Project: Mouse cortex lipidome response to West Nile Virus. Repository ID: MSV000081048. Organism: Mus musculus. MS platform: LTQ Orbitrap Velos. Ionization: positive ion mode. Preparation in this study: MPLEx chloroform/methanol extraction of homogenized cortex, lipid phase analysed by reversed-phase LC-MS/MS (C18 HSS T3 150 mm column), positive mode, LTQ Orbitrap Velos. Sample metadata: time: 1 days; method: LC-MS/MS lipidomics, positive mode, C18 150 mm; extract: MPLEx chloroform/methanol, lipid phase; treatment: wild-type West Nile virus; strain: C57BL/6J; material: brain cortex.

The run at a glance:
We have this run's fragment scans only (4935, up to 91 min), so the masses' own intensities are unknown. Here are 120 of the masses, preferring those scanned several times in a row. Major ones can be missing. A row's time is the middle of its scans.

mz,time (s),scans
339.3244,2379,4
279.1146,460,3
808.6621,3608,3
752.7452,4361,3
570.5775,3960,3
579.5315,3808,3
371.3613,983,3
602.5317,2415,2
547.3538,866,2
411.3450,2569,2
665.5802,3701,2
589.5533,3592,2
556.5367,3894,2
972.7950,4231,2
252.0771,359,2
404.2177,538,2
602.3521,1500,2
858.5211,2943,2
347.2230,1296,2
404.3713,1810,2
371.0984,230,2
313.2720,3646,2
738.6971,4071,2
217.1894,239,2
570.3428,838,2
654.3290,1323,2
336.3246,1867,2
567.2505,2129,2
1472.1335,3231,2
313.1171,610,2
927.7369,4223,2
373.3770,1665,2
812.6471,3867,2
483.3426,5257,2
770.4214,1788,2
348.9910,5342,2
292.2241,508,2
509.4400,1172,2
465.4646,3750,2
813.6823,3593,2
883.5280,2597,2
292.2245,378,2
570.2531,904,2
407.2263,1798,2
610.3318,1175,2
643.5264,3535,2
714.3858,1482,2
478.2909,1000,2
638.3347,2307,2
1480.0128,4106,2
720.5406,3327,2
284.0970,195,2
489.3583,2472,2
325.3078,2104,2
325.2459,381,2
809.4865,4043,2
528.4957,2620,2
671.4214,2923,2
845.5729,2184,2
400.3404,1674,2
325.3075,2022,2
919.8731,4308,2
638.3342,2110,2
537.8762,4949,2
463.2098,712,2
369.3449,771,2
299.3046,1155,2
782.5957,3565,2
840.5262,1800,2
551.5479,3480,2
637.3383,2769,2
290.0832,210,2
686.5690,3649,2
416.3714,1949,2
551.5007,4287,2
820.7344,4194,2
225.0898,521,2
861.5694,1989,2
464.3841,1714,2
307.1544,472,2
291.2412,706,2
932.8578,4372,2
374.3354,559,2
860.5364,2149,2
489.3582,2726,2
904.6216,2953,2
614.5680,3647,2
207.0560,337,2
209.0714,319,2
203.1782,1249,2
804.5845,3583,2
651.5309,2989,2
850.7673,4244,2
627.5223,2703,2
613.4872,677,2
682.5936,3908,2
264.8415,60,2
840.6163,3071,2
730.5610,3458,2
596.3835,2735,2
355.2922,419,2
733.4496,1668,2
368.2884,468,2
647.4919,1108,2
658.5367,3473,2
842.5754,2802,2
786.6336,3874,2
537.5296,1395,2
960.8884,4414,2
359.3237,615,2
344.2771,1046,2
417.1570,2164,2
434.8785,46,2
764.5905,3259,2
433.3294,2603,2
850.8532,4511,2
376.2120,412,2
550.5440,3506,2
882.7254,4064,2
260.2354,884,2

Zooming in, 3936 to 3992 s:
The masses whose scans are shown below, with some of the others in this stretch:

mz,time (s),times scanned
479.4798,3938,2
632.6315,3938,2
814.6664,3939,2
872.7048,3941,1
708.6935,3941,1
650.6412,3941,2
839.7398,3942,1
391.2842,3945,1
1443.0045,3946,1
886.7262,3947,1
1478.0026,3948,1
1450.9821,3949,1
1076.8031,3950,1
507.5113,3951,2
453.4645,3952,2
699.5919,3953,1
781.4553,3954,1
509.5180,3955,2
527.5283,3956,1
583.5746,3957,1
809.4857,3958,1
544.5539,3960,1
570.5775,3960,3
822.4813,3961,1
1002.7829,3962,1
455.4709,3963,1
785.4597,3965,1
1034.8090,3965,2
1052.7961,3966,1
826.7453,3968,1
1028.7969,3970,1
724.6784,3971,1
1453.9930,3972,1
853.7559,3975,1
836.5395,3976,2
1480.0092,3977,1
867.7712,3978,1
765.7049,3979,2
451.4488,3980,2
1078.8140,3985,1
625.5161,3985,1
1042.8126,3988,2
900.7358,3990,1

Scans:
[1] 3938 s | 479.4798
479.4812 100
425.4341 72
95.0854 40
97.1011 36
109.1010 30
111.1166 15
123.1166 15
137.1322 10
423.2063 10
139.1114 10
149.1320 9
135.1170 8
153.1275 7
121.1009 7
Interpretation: Best ion formula, uncertain: C32H63O2+.
Fragment ions:
  m/z 479.4812 C32H63O2+ (precursor)
  m/z 425.4341 C28H57O2+
  m/z 153.1275 C10H17O+
  m/z 149.1320 C11H17+
  m/z 139.1114 C9H15O+
  m/z 137.1322 C10H17+
  m/z 135.1170 C10H15+
  m/z 123.1166 C9H15+
  m/z 121.1009 C9H13+
  m/z 111.1166 C8H15+
  m/z 109.1010 C8H13+
  m/z 97.1011 C7H13+
  m/z 95.0854 C7H11+

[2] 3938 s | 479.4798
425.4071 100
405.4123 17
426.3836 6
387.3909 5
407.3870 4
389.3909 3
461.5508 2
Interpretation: The ion is C32H63O2+. This scan alone may not settle the call. Much of the strong signal is not assigned to this ion.

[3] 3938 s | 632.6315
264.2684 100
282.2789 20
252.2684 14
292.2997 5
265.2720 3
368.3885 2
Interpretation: Level 3: Cer 18:1;O2/24:0 | C42H83NO3 | [M+H-H2O]+.
Fragment ions:
  m/z 292.2997 C20H38N+
  m/z 282.2789 C18H36NO+
  m/z 264.2684 C18H34N+
  m/z 252.2684 C17H34N+

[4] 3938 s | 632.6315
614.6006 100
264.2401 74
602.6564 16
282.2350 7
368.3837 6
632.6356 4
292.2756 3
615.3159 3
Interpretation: Probably Cer 42:1;O2, C42H83NO3, as [M+H-H2O]+. This scan alone may not settle the call.
Fragment ions:
  m/z 632.6356 C42H82NO2+ (precursor)
  m/z 614.6006 C42H78O2+•

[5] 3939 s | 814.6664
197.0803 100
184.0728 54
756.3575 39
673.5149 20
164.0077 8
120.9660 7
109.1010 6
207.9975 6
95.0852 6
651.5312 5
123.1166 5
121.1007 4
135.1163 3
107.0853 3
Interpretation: Precursor ion composition C47H93NO7P+; no structure assigned.
Fragment ions:
  m/z 673.5149 C38H74O7P+
  m/z 651.5312 C36H76O7P+
  m/z 197.0803 C10H13O4+
  m/z 184.0728 C5H15NO4P+
  m/z 123.1166 C9H15+
  m/z 121.1007 C9H13+
  m/z 109.1010 C8H13+
  m/z 95.0852 C7H11+

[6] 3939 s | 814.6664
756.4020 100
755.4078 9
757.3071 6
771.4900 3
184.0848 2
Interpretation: Best ion formula, uncertain: C54H88NO4+. This scan alone may not settle the call. Much of the strong signal is not assigned to this ion.

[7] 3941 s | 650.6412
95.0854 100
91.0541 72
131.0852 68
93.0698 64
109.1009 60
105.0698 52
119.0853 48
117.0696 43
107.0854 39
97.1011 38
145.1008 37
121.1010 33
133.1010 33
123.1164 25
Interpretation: Best ion formula, uncertain: C42H84NO3+. Another ion of the same compound would help confirm this.
Fragment ions:
  m/z 145.1008 C11H13+
  m/z 133.1010 C10H13+
  m/z 131.0852 C10H11+
  m/z 123.1164 C9H15+
  m/z 121.1010 C9H13+
  m/z 119.0853 C9H11+
  m/z 117.0696 C9H9+
  m/z 109.1009 C8H13+
  m/z 107.0854 C8H11+
  m/z 105.0698 C8H9+
  m/z 97.1011 C7H13+
  m/z 95.0854 C7H11+
  m/z 93.0698 C7H9+
  m/z 91.0541 C7H7+

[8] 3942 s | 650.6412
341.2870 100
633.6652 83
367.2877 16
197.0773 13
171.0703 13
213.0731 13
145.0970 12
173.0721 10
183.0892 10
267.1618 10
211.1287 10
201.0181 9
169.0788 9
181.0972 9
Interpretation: Best ion formula, uncertain: C42H84NO3+. This scan alone may not settle the call. Much of the strong signal is not assigned to this ion.

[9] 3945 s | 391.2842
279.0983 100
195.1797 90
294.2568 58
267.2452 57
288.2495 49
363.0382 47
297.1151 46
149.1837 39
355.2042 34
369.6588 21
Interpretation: Best ion formula, uncertain: C24H39O4+. This scan alone may not settle the call. Much of the strong signal is not assigned to this ion.

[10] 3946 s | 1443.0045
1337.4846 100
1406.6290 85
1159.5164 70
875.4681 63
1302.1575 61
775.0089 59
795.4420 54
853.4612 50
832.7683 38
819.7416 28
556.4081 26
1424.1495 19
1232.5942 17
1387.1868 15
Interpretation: Best ion formula, uncertain: C79H146NO17P2+. This scan alone may not settle the call. Much of the strong signal is not assigned to this ion.

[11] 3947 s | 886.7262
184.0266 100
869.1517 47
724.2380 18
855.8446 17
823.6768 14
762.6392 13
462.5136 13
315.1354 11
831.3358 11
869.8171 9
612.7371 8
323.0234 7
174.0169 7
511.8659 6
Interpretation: Best ion formula, uncertain: C51H101NO8P+. This scan alone may not settle the call.

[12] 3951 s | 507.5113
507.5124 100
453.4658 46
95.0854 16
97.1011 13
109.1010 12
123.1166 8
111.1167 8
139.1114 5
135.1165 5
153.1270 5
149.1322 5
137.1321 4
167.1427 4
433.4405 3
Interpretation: Best ion formula, uncertain: C34H67O2+.
Fragment ions:
  m/z 507.5124 C34H67O2+ (precursor)
  m/z 453.4658 C30H61O2+
  m/z 433.4405 C30H57O+
  m/z 167.1427 C11H19O+
  m/z 153.1270 C10H17O+
  m/z 149.1322 C11H17+
  m/z 139.1114 C9H15O+
  m/z 137.1321 C10H17+
  m/z 135.1165 C10H15+
  m/z 123.1166 C9H15+
  m/z 111.1167 C8H15+
  m/z 109.1010 C8H13+
  m/z 97.1011 C7H13+
  m/z 95.0854 C7H11+

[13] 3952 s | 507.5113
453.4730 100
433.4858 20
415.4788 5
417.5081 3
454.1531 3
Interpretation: Best ion formula, uncertain: C34H67O2+. This scan alone may not settle the call.

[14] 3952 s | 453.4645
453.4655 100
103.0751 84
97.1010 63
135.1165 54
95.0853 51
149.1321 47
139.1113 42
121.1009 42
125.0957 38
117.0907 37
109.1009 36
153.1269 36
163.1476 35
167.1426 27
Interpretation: Tentatively methyl nonacosanoate, CCCCCCCCCCCCCCCCCCCCCCCCCCCCC(=O)OC or a related isomer (C30H60O2, [M+H]+). Likely class: Fatty Acyls.
Fragment ions:
  m/z 453.4655 C30H61O2+ (precursor)
  m/z 167.1426 C11H19O+
  m/z 163.1476 C12H19+
  m/z 153.1269 C10H17O+
  m/z 149.1321 C11H17+
  m/z 139.1113 C9H15O+
  m/z 135.1165 C10H15+
  m/z 125.0957 C8H13O+
  m/z 121.1009 C9H13+
  m/z 117.0907 C6H13O2+
  m/z 109.1009 C8H13+
  m/z 103.0751 C5H11O2+
  m/z 97.1010 C7H13+
  m/z 95.0853 C7H11+
Ranked candidates for C30H60O2 [M+H]+:
  methyl nonacosanoate, CCCCCCCCCCCCCCCCCCCCCCCCCCCCC(=O)OC, p=0.37
  ethyl octacosanoate, CCCCCCCCCCCCCCCCCCCCCCCCCCCC(=O)OCC, p=0.06
  Octyl docosanoate, CCCCCCCCCCCCCCCCCCCCCC(=O)OCCCCCCCC, p=0.04
  none of these, p=0.53

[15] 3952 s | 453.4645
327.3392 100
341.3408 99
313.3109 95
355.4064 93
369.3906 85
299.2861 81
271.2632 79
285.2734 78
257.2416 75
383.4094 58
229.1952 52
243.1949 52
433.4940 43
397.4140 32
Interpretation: Best ion formula, uncertain: C30H61O2+. Much of the strong signal is not assigned to this ion.

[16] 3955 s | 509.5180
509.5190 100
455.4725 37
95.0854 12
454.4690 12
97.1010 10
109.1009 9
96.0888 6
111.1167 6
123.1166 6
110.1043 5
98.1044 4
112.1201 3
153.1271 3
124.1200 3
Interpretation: Low-mass fragments fit 153.1271 C10H17O+, 123.1166 C9H15+, 111.1167 C8H15+, 109.1009 C8H13+, 97.1010 C7H13+, 95.0854 C7H11+. No formula scored well. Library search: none.

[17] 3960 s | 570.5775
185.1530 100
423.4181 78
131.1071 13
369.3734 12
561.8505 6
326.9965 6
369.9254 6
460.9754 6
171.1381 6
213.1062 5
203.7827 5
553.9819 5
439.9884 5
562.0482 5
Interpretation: Low-mass fragments fit 171.1381 C10H19O2+, 131.1071 C7H15O2+. Ranked ion formulas (unconfirmed): C36H76NO3+, score 0.43. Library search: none.

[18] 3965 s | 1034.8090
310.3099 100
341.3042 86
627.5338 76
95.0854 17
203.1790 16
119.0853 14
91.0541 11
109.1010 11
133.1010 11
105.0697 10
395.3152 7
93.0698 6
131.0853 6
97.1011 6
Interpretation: Low-mass fragments fit 133.1010 C10H13+, 131.0853 C10H11+, 119.0853 C9H11+, 109.1010 C8H13+, 105.0697 C8H9+, 97.1011 C7H13+, 95.0854 C7H11+, 93.0698 C7H9+, 91.0541 C7H7+. No formula scored well. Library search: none.

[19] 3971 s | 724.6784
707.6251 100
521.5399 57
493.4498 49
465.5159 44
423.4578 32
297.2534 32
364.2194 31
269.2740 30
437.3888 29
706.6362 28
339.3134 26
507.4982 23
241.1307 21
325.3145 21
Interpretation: Best ion formula, uncertain: C45H90NO5+. This scan alone may not settle the call.

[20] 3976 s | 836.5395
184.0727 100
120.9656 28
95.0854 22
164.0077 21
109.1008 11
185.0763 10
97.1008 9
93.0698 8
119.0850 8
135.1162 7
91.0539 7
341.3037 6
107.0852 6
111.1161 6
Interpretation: C46H79NO10P+; most likely C46H78NO10P as [M+H]+. No structure assigned. Likely class: Glycerophospholipids.
Fragment ions:
  m/z 341.3037 C21H41O3+
  m/z 184.0727 C5H15NO4P+
  m/z 135.1162 C10H15+
  m/z 119.0850 C9H11+
  m/z 111.1161 C8H15+
  m/z 109.1008 C8H13+
  m/z 107.0852 C8H11+
  m/z 97.1008 C7H13+
  m/z 95.0854 C7H11+
  m/z 93.0698 C7H9+
  m/z 91.0539 C7H7+

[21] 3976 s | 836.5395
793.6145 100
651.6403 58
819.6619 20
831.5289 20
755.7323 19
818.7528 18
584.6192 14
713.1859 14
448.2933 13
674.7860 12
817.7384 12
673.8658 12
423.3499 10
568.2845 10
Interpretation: The ion is C46H79NO10P+. This scan alone may not settle the call.

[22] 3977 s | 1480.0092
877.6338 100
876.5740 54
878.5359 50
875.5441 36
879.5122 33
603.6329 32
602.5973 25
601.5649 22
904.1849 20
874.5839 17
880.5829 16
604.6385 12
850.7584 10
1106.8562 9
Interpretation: Best ion formula, uncertain: C81H148NaO17P2+. The selected precursor is its M+2 isotope peak.

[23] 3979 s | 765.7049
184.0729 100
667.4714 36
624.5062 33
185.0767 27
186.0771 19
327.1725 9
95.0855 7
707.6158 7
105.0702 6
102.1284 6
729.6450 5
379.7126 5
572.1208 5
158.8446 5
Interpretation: Low-mass fragments fit 105.0702 C8H9+, 95.0855 C7H11+. No formula scored well. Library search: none.

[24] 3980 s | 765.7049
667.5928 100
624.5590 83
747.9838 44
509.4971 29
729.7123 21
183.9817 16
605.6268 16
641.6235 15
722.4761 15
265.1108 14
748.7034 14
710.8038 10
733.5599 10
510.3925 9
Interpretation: Best ion formula, uncertain: C47H93N2O5+. Another ion of the same compound would help confirm this.

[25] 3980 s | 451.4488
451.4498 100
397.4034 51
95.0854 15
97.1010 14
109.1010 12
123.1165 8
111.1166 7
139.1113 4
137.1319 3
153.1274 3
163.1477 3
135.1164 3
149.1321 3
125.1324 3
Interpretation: Formula only (level 4): ion C30H59O2+; adduct uncertain.
Fragment ions:
  m/z 451.4498 C30H59O2+ (precursor)
  m/z 397.4034 C26H53O2+
  m/z 163.1477 C12H19+
  m/z 153.1274 C10H17O+
  m/z 149.1321 C11H17+
  m/z 139.1113 C9H15O+
  m/z 137.1319 C10H17+
  m/z 135.1164 C10H15+
  m/z 125.1324 C9H17+
  m/z 123.1165 C9H15+
  m/z 111.1166 C8H15+
  m/z 109.1010 C8H13+
  m/z 97.1010 C7H13+
  m/z 95.0854 C7H11+

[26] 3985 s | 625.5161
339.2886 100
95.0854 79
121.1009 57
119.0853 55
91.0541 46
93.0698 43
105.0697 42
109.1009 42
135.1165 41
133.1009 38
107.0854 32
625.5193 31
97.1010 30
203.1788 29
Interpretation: C41H69O4+; most likely C41H70O5 as [M+H-H2O]+. No structure assigned. Likely class: Glycerolipids.
Fragment ions:
  m/z 625.5193 C41H69O4+ (precursor)
  m/z 339.2886 C21H39O3+
  m/z 203.1788 C15H23+
  m/z 135.1165 C10H15+
  m/z 133.1009 C10H13+
  m/z 121.1009 C9H13+
  m/z 119.0853 C9H11+
  m/z 109.1009 C8H13+
  m/z 107.0854 C8H11+
  m/z 105.0697 C8H9+
  m/z 97.1010 C7H13+
  m/z 95.0854 C7H11+
  m/z 93.0698 C7H9+
  m/z 91.0541 C7H7+

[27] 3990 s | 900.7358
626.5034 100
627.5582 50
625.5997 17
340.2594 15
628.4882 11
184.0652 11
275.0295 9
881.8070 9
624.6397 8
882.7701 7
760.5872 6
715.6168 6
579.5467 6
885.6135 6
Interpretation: A weak lead: PC 44:1, C52H102NO8P, [M+H]+. This scan alone may not settle the call.
Fragment ions:
  m/z 760.5872 C42H83NO8P+
  m/z 628.4882 C32H71NO8P+
  m/z 340.2594 C16H39NO4P+

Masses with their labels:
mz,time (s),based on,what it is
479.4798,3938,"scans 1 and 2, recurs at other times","tentatively C32H63O2+ (perhaps background, or a peak's tail)"
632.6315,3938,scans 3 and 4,"Cer 18:1;O2/24:0, C42H83NO3 [M+H-H2O]+"
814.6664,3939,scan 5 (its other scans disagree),C47H93NO7P+
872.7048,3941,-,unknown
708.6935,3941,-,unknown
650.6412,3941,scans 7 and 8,tentatively C42H84NO3+
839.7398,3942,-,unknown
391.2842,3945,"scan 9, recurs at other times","tentatively C24H39O4+ (the spectrum may be mixed) (perhaps background, or a peak's tail)"
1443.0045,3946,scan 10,tentatively C79H146NO17P2+ (the spectrum may be mixed)
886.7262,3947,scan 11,tentatively C51H101NO8P+
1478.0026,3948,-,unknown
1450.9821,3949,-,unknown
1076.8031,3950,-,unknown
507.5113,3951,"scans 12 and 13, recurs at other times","tentatively C34H67O2+ (perhaps background, or a peak's tail)"
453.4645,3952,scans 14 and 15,"tentatively methyl nonacosanoate or an isomer, C30H60O2 [M+H]+"
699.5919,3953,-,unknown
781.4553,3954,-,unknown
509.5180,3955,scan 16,unknown
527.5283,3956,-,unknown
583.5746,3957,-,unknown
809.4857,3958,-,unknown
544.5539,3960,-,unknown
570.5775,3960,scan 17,unknown
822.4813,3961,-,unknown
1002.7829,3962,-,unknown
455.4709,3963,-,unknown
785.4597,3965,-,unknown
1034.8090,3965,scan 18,unknown
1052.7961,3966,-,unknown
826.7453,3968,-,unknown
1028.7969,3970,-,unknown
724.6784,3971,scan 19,tentatively C45H90NO5+
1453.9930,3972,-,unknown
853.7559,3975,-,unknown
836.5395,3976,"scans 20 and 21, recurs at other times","probably C46H78NO10P [M+H]+ (perhaps background, or a peak's tail)"
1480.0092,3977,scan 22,perhaps an isotope peak of C81H148NaO17P2+
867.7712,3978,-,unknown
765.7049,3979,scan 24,tentatively C47H93N2O5+
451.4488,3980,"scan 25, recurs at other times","C30H59O2+ (perhaps background, or a peak's tail)"
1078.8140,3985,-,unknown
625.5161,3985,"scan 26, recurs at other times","probably C41H70O5 [M+H-H2O]+ (perhaps background, or a peak's tail)"
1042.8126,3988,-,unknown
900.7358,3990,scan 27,"tentatively PC 44:1, C52H102NO8P [M+H]+"